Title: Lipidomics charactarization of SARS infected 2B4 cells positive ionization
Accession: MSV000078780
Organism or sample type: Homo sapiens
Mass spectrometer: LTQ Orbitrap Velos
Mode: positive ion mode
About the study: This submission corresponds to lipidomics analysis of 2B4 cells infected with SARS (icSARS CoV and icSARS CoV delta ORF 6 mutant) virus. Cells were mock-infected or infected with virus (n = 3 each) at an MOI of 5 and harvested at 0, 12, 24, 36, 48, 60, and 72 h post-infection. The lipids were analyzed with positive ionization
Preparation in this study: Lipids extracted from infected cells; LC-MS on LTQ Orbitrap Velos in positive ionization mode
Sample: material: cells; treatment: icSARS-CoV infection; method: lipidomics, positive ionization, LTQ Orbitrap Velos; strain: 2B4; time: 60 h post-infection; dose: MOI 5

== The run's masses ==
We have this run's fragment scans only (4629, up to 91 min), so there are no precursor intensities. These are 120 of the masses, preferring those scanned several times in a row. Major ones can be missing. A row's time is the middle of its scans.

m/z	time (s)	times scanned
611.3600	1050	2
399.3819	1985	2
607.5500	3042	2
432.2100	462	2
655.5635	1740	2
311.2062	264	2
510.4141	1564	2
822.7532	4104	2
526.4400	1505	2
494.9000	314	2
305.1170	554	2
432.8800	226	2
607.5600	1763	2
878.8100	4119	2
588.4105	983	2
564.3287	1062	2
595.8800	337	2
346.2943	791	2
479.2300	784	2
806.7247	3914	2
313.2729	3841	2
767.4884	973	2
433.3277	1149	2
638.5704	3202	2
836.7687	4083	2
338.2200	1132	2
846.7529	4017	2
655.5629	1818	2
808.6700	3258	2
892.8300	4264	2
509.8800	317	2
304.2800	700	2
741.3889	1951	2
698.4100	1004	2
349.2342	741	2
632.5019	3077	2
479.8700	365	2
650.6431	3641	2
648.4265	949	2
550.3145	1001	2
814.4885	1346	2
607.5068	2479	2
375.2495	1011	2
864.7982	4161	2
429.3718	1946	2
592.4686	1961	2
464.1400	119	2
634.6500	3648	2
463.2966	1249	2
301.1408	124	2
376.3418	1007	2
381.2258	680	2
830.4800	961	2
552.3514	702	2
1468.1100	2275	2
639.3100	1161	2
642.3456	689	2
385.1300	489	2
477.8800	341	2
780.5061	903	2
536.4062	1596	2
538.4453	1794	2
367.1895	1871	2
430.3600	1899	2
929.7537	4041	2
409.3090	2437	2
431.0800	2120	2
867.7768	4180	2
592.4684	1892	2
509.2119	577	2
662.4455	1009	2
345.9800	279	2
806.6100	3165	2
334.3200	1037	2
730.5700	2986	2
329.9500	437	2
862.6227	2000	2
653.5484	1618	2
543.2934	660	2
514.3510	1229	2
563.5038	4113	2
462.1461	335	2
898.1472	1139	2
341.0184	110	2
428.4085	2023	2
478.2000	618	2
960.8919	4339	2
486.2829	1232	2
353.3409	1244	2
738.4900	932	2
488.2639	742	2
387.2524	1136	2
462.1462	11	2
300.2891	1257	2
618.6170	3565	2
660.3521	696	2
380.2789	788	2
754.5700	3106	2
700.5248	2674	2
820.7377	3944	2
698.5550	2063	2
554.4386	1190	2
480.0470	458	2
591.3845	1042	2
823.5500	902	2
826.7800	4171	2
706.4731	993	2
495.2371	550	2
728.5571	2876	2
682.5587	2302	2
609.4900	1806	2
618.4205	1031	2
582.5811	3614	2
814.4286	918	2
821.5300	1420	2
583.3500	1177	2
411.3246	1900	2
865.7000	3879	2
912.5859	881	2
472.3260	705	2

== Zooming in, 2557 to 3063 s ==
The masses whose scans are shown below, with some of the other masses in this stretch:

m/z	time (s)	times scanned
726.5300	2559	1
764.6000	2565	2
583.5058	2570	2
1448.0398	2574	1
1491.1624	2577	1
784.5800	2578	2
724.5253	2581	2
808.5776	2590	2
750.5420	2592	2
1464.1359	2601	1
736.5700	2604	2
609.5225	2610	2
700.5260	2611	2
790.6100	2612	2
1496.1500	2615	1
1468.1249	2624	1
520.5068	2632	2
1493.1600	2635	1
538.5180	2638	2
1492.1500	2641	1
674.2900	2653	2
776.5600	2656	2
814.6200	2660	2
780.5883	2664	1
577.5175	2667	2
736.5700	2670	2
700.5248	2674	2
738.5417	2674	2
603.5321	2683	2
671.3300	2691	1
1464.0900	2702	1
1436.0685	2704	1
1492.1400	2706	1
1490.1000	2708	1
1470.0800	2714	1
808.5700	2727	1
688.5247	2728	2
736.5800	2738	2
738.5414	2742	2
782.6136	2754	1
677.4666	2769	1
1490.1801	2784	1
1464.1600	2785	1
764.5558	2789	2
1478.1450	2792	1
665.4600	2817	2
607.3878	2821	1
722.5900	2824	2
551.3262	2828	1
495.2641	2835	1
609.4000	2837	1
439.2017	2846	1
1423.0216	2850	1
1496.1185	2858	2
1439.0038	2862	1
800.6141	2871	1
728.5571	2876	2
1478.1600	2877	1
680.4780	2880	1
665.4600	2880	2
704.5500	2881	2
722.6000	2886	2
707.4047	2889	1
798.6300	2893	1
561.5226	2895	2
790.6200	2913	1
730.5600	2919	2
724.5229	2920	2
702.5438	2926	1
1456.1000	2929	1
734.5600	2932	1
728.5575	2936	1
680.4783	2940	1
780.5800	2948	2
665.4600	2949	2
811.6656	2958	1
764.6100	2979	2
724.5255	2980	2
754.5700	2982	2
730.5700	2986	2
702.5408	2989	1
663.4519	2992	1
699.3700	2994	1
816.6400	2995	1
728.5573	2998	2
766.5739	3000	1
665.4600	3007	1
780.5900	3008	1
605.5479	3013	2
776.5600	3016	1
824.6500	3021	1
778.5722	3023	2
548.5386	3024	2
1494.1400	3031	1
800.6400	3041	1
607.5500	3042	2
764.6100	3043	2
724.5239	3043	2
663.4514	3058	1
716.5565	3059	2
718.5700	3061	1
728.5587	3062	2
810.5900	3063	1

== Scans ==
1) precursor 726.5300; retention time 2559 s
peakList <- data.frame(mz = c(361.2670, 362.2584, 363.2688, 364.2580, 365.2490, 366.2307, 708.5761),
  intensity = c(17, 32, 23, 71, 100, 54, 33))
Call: Ion formula probably C41H75NO7P+. What was isolated is the M+2 isotope of that ion.

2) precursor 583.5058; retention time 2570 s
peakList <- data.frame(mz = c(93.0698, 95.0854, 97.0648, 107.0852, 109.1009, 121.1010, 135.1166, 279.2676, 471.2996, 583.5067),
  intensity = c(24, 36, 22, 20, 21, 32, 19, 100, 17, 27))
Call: Ion formula probably C39H67O3+.
Peaks: m/z 93.0698 C7H9+; m/z 95.0854 C7H11+; m/z 97.0648 C6H9O+; m/z 107.0852 C8H11+; m/z 109.1009 C8H13+; m/z 121.1010 C9H13+; m/z 135.1166 C10H15+; m/z 279.2676 C19H35O+; m/z 583.5067 C39H67O3+ (precursor)

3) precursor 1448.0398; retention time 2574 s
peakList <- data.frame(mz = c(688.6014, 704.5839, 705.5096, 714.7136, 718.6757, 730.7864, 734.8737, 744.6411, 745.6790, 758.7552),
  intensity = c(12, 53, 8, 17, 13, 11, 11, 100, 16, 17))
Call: Ion formula probably C82H149N2O14P2+. Another ion of the same compound would help confirm this. Some main peaks are unassigned, so the spectrum may be mixed.

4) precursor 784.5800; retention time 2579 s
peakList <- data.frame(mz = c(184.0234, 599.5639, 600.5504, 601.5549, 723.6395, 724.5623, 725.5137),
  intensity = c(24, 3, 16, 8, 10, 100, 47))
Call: Ion formula probably C44H83NO8P+. A better scan would help confirm this.
Peaks: m/z 184.0234 C7H6NO5+; m/z 600.5504 C43H70N+; m/z 724.5623 C42H79NO6P+; m/z 725.5137 C41H74O8P+

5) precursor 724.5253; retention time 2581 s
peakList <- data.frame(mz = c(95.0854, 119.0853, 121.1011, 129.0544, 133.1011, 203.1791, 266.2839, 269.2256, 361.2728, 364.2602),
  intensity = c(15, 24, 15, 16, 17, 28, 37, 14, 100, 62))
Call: Composition C41H75NO7P+; not identified further. Class: Glycerophospholipids.
Peaks: m/z 95.0854 C7H11+; m/z 119.0853 C9H11+; m/z 121.1011 C9H13+; m/z 129.0544 C6H9O3+; m/z 133.1011 C10H13+; m/z 203.1791 C15H23+; m/z 266.2839 C18H36N+; m/z 269.2256 C20H29+; m/z 361.2728 C23H37O3+; m/z 364.2602 C18H39NO4P+

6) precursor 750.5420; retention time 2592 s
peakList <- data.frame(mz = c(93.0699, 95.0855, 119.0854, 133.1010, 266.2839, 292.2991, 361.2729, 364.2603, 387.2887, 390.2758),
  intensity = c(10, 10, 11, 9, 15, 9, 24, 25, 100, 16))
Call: Composition C43H77NO7P+; not identified further. Class: Glycerophospholipids.
Peaks: m/z 93.0699 C7H9+; m/z 95.0855 C7H11+; m/z 119.0854 C9H11+; m/z 133.1010 C10H13+; m/z 266.2839 C18H36N+; m/z 292.2991 C20H38N+; m/z 361.2729 C23H37O3+; m/z 364.2603 C18H39NO4P+; m/z 387.2887 C25H39O3+; m/z 390.2758 C20H41NO4P+

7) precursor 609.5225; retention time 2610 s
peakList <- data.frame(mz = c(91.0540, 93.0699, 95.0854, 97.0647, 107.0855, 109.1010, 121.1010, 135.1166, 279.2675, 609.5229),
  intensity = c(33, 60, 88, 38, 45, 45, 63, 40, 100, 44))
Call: Formula only (level 4): C41H68O3, [M+H]+.
Peaks: m/z 91.0540 C7H7+; m/z 93.0699 C7H9+; m/z 95.0854 C7H11+; m/z 97.0647 C6H9O+; m/z 107.0855 C8H11+; m/z 109.1010 C8H13+; m/z 121.1010 C9H13+; m/z 135.1166 C10H15+; m/z 279.2675 C19H35O+; m/z 609.5229 C41H69O3+ (precursor)

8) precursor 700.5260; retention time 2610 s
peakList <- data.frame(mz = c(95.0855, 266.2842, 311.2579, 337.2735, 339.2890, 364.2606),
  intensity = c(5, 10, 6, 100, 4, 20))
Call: Lipid PE O-34:3 (C39H74NO7P, [M+H]+), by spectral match. Only the total of carbons and double bonds is known. Class: ether phosphatidylethanolamine.
Peaks: m/z 95.0855 C7H11+; m/z 266.2842 C18H36N+; m/z 337.2735 C21H37O3+; m/z 364.2606 C18H39NO4P+

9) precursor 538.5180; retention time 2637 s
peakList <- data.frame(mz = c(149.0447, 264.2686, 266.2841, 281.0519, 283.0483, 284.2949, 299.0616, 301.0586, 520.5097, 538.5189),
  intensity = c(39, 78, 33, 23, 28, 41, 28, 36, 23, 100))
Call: Lipid: Cer 18:1;O2/16:0 (C34H67NO3, [M+H]+). Double-bond positions are not determined.
Peaks: m/z 264.2686 C18H34N+; m/z 266.2841 C18H36N+; m/z 284.2949 C18H38NO+; m/z 520.5097 C34H66NO2+; m/z 538.5189 C34H68NO3+ (precursor)

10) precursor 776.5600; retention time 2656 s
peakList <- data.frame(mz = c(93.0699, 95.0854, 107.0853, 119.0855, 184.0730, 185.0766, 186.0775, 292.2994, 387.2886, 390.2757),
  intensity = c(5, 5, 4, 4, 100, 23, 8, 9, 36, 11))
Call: Composition C45H79NO7P+; not identified further. Class: Glycerophospholipids.
Peaks: m/z 93.0699 C7H9+; m/z 95.0854 C7H11+; m/z 184.0730 C5H15NO4P+; m/z 292.2994 C20H38N+; m/z 387.2886 C25H39O3+; m/z 390.2757 C20H41NO4P+

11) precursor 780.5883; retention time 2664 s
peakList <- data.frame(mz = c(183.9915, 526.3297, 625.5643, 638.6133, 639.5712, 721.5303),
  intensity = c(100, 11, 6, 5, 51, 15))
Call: Ion C45H83NO7P+, likely [M+H]+ of C45H82NO7P; structure open. Class: Glycerophospholipids.
Peaks: m/z 183.9915 C7H5O4P+•; m/z 526.3297 C28H49NO6P+; m/z 639.5712 C43H75O3+

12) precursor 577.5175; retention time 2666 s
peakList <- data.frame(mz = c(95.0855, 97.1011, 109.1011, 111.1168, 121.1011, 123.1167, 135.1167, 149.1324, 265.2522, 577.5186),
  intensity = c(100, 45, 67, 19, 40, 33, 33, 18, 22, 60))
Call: Composition C37H69O4+; not identified further. Class: Glycerolipids.
Peaks: m/z 95.0855 C7H11+; m/z 97.1011 C7H13+; m/z 109.1011 C8H13+; m/z 111.1168 C8H15+; m/z 121.1011 C9H13+; m/z 123.1167 C9H15+; m/z 135.1167 C10H15+; m/z 149.1324 C11H17+; m/z 265.2522 C18H33O+; m/z 577.5186 C37H69O4+ (precursor)

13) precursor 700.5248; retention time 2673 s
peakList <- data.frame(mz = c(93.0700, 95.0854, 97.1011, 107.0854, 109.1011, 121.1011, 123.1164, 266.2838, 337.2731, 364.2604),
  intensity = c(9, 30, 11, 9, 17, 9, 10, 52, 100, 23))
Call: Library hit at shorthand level: PE O-34:3 | C39H74NO7P | [M+H]+. (ether phosphatidylethanolamine).
Peaks: m/z 93.0700 C7H9+; m/z 95.0854 C7H11+; m/z 97.1011 C7H13+; m/z 107.0854 C8H11+; m/z 109.1011 C8H13+; m/z 121.1011 C9H13+; m/z 123.1164 C9H15+; m/z 266.2838 C18H36N+; m/z 337.2731 C21H37O3+; m/z 364.2604 C18H39NO4P+

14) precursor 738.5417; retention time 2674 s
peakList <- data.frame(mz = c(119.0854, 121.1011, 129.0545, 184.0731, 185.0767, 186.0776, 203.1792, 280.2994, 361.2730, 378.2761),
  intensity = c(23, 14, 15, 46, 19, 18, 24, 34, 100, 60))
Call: Composition C42H77NO7P+; not identified further. Class: Glycerophospholipids.
Peaks: m/z 119.0854 C9H11+; m/z 121.1011 C9H13+; m/z 129.0545 C6H9O3+; m/z 184.0731 C5H15NO4P+; m/z 203.1792 C15H23+; m/z 280.2994 C19H38N+; m/z 361.2730 C23H37O3+; m/z 378.2761 C19H41NO4P+

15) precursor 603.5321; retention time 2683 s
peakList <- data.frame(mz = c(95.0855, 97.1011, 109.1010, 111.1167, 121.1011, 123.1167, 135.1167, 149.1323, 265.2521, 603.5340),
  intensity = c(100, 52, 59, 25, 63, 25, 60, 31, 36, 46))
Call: Ion C39H71O4+, likely [M+H-H2O]+ of C39H72O5; structure open. Class: Glycerolipids.
Peaks: m/z 95.0855 C7H11+; m/z 97.1011 C7H13+; m/z 109.1010 C8H13+; m/z 111.1167 C8H15+; m/z 121.1011 C9H13+; m/z 123.1167 C9H15+; m/z 135.1167 C10H15+; m/z 149.1323 C11H17+; m/z 265.2521 C18H33O+; m/z 603.5340 C39H71O4+ (precursor)

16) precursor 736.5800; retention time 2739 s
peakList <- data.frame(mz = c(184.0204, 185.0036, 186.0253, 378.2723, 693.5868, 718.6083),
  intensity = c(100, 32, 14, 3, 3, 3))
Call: Ion formula probably C40H83NO8P+. A better scan would help confirm this.

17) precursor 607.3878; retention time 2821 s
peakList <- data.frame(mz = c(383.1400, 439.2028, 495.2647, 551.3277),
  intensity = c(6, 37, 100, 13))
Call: Ion C38H56O4P+, likely [M+H]+ of C38H55O4P; structure open. Class: Organic phosphoric acids and derivatives.
Peaks: m/z 383.1400 C22H24O4P+; m/z 439.2028 C26H32O4P+; m/z 495.2647 C30H40O4P+; m/z 551.3277 C34H48O4P+
Possible structures for C38H55O4P [M+H]+ (probability): CC(C)(C)c1ccc(OP(=O)(Oc2ccc(C(C)(C)C)cc2C(C)(C)C)Oc2ccc(C(C)(C)C)cc2C(C)(C)C)cc1 (in silico) (0.16); (2-tert-butylphenyl) bis(2,4-ditert-butylphenyl) phosphate, CC(C)(C)c1ccc(OP(=O)(Oc2ccccc2C(C)(C)C)Oc2ccc(C(C)(C)C)cc2C(C)(C)C)c(C(C)(C)C)c1 (0.04); other (0.80)

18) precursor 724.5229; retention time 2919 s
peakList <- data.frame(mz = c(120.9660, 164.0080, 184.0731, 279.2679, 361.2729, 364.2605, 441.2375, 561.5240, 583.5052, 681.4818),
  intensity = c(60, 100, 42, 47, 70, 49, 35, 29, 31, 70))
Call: Composition C39H76NNaO7P+; not identified further. Class: Glycerophospholipids.
Peaks: m/z 164.0080 C2H8NNaO4P+; m/z 279.2679 C19H35O+; m/z 361.2729 C23H37O3+; m/z 441.2375 C21H39NaO6P+; m/z 561.5240 C37H69O3+; m/z 583.5052 C37H68NaO3+; m/z 681.4818 C37H71NaO7P+

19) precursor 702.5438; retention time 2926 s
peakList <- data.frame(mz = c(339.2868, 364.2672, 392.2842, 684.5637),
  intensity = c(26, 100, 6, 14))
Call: Ion formula probably C39H77NO7P+. A better scan would help confirm this.

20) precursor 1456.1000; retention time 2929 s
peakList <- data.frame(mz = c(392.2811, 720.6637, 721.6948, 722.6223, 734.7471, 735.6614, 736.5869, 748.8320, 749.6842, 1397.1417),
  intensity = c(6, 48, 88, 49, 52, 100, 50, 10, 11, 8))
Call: Ion formula probably C82H157N2O14P2+. Another ion of the same compound would help confirm this. Some main peaks are unassigned, so the spectrum may be mixed.

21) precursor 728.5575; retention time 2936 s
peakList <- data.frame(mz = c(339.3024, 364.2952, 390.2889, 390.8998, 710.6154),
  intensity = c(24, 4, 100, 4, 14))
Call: A weak lead: PE 36:1, C41H80NO8P, [M+H-H2O]+.

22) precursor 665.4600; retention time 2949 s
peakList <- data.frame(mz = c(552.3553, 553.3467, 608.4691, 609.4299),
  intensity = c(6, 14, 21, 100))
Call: Ion formula probably C42H64O4P+. What was isolated is the M+2 isotope of that ion.

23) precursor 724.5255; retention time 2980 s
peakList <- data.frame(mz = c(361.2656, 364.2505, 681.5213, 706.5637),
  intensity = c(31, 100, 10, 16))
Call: Composition C41H75NO7P+; not identified further. A better scan would help confirm this.

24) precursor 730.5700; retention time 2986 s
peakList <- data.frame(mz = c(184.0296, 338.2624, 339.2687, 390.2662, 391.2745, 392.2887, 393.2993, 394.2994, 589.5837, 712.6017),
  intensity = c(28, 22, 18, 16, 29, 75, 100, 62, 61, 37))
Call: Ion formula probably C41H81NO7P+. A better scan would help confirm this.
Peaks: m/z 339.2687 C24H35O+; m/z 393.2993 C24H41O4+

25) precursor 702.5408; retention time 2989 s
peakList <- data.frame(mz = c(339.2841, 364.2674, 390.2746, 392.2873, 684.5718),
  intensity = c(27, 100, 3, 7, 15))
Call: Ion formula probably C39H77NO7P+.

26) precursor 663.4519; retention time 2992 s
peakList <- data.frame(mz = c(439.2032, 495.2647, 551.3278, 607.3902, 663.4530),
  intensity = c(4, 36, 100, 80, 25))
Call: [M+H]+ of C42H63O4P; best candidate, uncertain: Tris(2,4-di-tert-butylphenyl)phosphate, CC(C)(C)c1ccc(OP(=O)(Oc2ccc(C(C)(C)C)cc2C(C)(C)C)Oc2ccc(C(C)(C)C)cc2C(C)(C)C)c(C(C)(C)C)c1. Class: Organic phosphoric acids and derivatives.
Peaks: m/z 439.2032 C26H32O4P+; m/z 495.2647 C30H40O4P+; m/z 551.3278 C34H48O4P+; m/z 607.3902 C38H56O4P+; m/z 663.4530 C42H64O4P+ (precursor)
Possible structures for C42H63O4P [M+H]+ (probability): Tris(2,4-di-tert-butylphenyl)phosphate, CC(C)(C)c1ccc(OP(=O)(Oc2ccc(C(C)(C)C)cc2C(C)(C)C)Oc2ccc(C(C)(C)C)cc2C(C)(C)C)c(C(C)(C)C)c1 (0.50); other (0.50)

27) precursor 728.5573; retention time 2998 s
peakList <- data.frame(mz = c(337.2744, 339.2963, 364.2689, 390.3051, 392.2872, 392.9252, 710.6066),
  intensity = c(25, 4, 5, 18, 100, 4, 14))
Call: Ion formula probably C41H79NO7P+. A better scan would help confirm this.

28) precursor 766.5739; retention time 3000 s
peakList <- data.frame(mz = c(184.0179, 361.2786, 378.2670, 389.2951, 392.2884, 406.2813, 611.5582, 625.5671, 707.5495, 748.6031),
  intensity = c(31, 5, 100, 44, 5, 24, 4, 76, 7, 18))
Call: Ion formula probably C44H81NO7P+. A better scan would help confirm this.
Peaks: m/z 625.5671 C39H78O3P+

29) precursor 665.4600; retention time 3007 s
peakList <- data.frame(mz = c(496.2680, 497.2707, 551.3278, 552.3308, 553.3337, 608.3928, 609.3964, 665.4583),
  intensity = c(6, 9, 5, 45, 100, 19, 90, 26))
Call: Ion formula probably C42H64O4P+. What was isolated is the M+2 isotope of that ion.

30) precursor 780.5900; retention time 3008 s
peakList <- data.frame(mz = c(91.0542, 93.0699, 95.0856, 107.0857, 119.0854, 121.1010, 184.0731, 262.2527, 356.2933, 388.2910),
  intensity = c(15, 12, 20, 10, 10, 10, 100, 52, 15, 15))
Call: Ion formula probably C45H83NO7P+. Class: Glycerophospholipids.
Peaks: m/z 91.0542 C7H7+; m/z 93.0699 C7H9+; m/z 95.0856 C7H11+; m/z 107.0857 C8H11+; m/z 119.0854 C9H11+; m/z 121.1010 C9H13+; m/z 184.0731 C5H15NO4P+; m/z 262.2527 C18H32N+; m/z 356.2933 C24H38NO+

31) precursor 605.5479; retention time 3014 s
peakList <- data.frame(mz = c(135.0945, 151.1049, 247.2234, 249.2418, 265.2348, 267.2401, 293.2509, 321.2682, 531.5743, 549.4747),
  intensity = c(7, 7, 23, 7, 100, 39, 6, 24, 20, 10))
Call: Ion formula probably C39H73O4+. A better scan would help confirm this. Some main peaks are unassigned, so the spectrum may be mixed.

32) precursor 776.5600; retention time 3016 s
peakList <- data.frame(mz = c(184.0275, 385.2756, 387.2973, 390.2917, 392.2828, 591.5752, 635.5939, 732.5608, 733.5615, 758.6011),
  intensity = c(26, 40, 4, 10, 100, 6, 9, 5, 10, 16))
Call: Ion formula probably C45H79NO7P+. A better scan would help confirm this.
Peaks: m/z 184.0275 C8H9O3P+•; m/z 385.2756 C28H35N+•

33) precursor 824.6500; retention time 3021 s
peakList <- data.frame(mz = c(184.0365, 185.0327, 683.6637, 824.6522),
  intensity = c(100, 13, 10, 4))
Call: Ion formula probably C48H91NO7P+. A better scan would help confirm this.
Peaks: m/z 184.0365 C4H11NO5P+; m/z 824.6522 C48H91NO7P+ (precursor)

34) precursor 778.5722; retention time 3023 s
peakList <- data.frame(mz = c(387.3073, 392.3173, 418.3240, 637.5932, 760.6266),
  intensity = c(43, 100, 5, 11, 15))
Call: Ion formula probably C45H81NO7P+. A better scan would help confirm this.
Peaks: m/z 392.3173 C24H42NO3+; m/z 637.5932 C44H77O2+

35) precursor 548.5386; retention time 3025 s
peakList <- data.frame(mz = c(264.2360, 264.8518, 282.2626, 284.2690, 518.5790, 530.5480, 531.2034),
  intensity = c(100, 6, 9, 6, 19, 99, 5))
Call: Composition C36H70NO2+; not identified further. A better scan would help confirm this. Some main peaks are unassigned, so the spectrum may be mixed.

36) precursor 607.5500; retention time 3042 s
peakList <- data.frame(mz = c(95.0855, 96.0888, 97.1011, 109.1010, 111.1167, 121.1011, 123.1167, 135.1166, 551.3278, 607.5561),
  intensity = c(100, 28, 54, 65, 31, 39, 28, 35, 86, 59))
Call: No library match. Formula: undetermined. Small ions: 135.1166 C10H15+, 123.1167 C9H15+, 121.1011 C9H13+, 111.1167 C8H15+, 109.1010 C8H13+, 97.1011 C7H13+, 95.0855 C7H11+.

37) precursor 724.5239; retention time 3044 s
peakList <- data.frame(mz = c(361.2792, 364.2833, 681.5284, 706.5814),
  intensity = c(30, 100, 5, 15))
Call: Ion formula probably C41H75NO7P+. Class: Glycerophospholipids. A better scan would help confirm this.
Peaks: m/z 364.2833 C22H38NO3+

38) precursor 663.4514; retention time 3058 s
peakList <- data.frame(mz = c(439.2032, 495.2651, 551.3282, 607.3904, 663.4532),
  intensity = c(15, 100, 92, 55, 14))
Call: [M+H]+ of C42H63O4P; probably Tris(2,4-di-tert-butylphenyl)phosphate, CC(C)(C)c1ccc(OP(=O)(Oc2ccc(C(C)(C)C)cc2C(C)(C)C)Oc2ccc(C(C)(C)C)cc2C(C)(C)C)c(C(C)(C)C)c1 or a near isomer. Class: Organic phosphoric acids and derivatives.
Peaks: m/z 439.2032 C26H32O4P+; m/z 495.2651 C30H40O4P+; m/z 551.3282 C34H48O4P+; m/z 607.3904 C38H56O4P+; m/z 663.4532 C42H64O4P+ (precursor)
Possible structures for C42H63O4P [M+H]+ (probability): Tris(2,4-di-tert-butylphenyl)phosphate, CC(C)(C)c1ccc(OP(=O)(Oc2ccc(C(C)(C)C)cc2C(C)(C)C)Oc2ccc(C(C)(C)C)cc2C(C)(C)C)c(C(C)(C)C)c1 (0.40); tris(3,5-ditert-butylphenyl) phosphate, CC(C)(C)c1cc(OP(=O)(Oc2cc(C(C)(C)C)cc(C(C)(C)C)c2)Oc2cc(C(C)(C)C)cc(C(C)(C)C)c2)cc(C(C)(C)C)c1 (0.04); other (0.56)

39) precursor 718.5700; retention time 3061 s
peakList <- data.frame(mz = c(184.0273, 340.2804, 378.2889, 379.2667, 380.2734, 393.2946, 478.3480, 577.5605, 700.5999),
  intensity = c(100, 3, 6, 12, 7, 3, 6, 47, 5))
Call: Ion formula probably C40H81NO7P+. A better scan would help confirm this.
Peaks: m/z 184.0273 C8H9O3P+•

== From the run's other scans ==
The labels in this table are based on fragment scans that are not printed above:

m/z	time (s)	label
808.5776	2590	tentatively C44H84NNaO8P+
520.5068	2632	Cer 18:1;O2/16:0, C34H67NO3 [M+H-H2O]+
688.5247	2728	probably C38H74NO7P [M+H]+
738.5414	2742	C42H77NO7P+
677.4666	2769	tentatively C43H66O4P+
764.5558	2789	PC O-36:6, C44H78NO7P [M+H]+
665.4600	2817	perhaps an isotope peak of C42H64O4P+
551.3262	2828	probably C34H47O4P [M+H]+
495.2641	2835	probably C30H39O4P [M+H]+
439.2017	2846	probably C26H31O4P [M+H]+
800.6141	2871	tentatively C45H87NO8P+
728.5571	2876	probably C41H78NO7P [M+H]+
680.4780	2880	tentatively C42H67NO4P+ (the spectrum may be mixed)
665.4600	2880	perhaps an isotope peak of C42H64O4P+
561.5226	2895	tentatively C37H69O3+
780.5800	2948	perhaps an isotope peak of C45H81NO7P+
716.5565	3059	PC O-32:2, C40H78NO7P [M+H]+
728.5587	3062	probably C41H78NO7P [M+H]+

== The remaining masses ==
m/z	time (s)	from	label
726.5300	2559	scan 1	perhaps an isotope peak of C41H75NO7P+
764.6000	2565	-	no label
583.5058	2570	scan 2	tentatively C39H67O3+
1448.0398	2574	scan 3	tentatively C82H149N2O14P2+ (the spectrum may be mixed)
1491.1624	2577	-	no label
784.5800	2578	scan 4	tentatively C44H83NO8P+
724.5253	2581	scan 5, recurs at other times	C41H75NO7P+ (perhaps background, or a peak's tail)
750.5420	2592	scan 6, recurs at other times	C43H77NO7P+ (perhaps background, or a peak's tail)
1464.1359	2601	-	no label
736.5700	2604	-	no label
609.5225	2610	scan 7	probably C41H68O3 [M+H]+
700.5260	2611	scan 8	putatively PE O-34:3, C39H74NO7P [M+H]+
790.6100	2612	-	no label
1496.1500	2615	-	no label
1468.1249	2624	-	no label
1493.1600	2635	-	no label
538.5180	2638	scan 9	Cer 18:1;O2/16:0, C34H67NO3 [M+H]+
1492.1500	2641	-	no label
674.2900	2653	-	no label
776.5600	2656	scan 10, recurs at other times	C45H79NO7P+ (perhaps background, or a peak's tail)
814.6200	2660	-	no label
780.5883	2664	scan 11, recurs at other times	probably C45H82NO7P [M+H]+ (perhaps background, or a peak's tail)
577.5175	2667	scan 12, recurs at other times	C37H69O4+ (perhaps background, or a peak's tail)
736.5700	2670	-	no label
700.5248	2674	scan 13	putatively PE O-34:3, C39H74NO7P [M+H]+
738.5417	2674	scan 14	C42H77NO7P+
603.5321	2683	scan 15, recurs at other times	probably C39H72O5 [M+H-H2O]+ (perhaps background, or a peak's tail)
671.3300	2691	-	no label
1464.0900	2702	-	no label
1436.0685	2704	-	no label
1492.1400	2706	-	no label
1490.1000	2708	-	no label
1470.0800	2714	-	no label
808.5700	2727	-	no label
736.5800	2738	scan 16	tentatively C40H83NO8P+
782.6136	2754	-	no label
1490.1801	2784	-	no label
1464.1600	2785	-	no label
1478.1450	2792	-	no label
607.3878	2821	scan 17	probably C38H55O4P [M+H]+
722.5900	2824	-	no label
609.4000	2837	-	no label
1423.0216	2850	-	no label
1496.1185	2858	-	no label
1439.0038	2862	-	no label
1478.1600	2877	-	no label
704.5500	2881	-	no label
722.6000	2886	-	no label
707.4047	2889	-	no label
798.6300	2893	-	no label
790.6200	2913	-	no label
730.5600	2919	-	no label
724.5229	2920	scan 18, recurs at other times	C39H76NNaO7P+ (perhaps background, or a peak's tail)
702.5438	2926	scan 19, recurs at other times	tentatively C39H77NO7P+ (perhaps background, or a peak's tail)
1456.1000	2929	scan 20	tentatively C82H157N2O14P2+ (the spectrum may be mixed)
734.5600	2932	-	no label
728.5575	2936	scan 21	tentatively PE 36:1, C41H80NO8P [M+H-H2O]+
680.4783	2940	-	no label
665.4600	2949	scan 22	perhaps an isotope peak of C42H64O4P+
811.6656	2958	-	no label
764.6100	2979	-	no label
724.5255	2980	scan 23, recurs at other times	probably C41H75NO7P+ (perhaps background, or a peak's tail)
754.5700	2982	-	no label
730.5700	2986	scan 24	tentatively C41H81NO7P+
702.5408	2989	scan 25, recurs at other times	tentatively C39H77NO7P+ (perhaps background, or a peak's tail)
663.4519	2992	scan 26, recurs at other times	tentatively Tris(2,4-di-tert-butylphenyl)phosphate, C42H63O4P [M+H]+, usually a lab contaminant (perhaps background, or a peak's tail)
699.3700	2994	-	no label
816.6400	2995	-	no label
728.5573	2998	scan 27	tentatively C41H79NO7P+
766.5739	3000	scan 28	tentatively C44H81NO7P+
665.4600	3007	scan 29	perhaps an isotope peak of C42H64O4P+
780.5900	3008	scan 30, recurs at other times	tentatively C45H83NO7P+ (perhaps background, or a peak's tail)
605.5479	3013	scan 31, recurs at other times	tentatively C39H73O4+ (the spectrum may be mixed) (perhaps background, or a peak's tail)
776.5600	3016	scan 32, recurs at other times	tentatively C45H79NO7P+ (perhaps background, or a peak's tail)
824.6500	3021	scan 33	tentatively C48H91NO7P+
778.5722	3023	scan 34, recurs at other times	tentatively C45H81NO7P+ (perhaps background, or a peak's tail)
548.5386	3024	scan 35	probably C36H70NO2+ (the spectrum may be mixed)
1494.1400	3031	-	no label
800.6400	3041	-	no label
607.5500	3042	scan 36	no label
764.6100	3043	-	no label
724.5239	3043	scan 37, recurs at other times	tentatively C41H75NO7P+ (perhaps background, or a peak's tail)
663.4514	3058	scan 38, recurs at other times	likely Tris(2,4-di-tert-butylphenyl)phosphate or an isomer, C42H63O4P [M+H]+, usually a lab contaminant (perhaps background, or a peak's tail)
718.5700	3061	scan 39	tentatively C40H81NO7P+
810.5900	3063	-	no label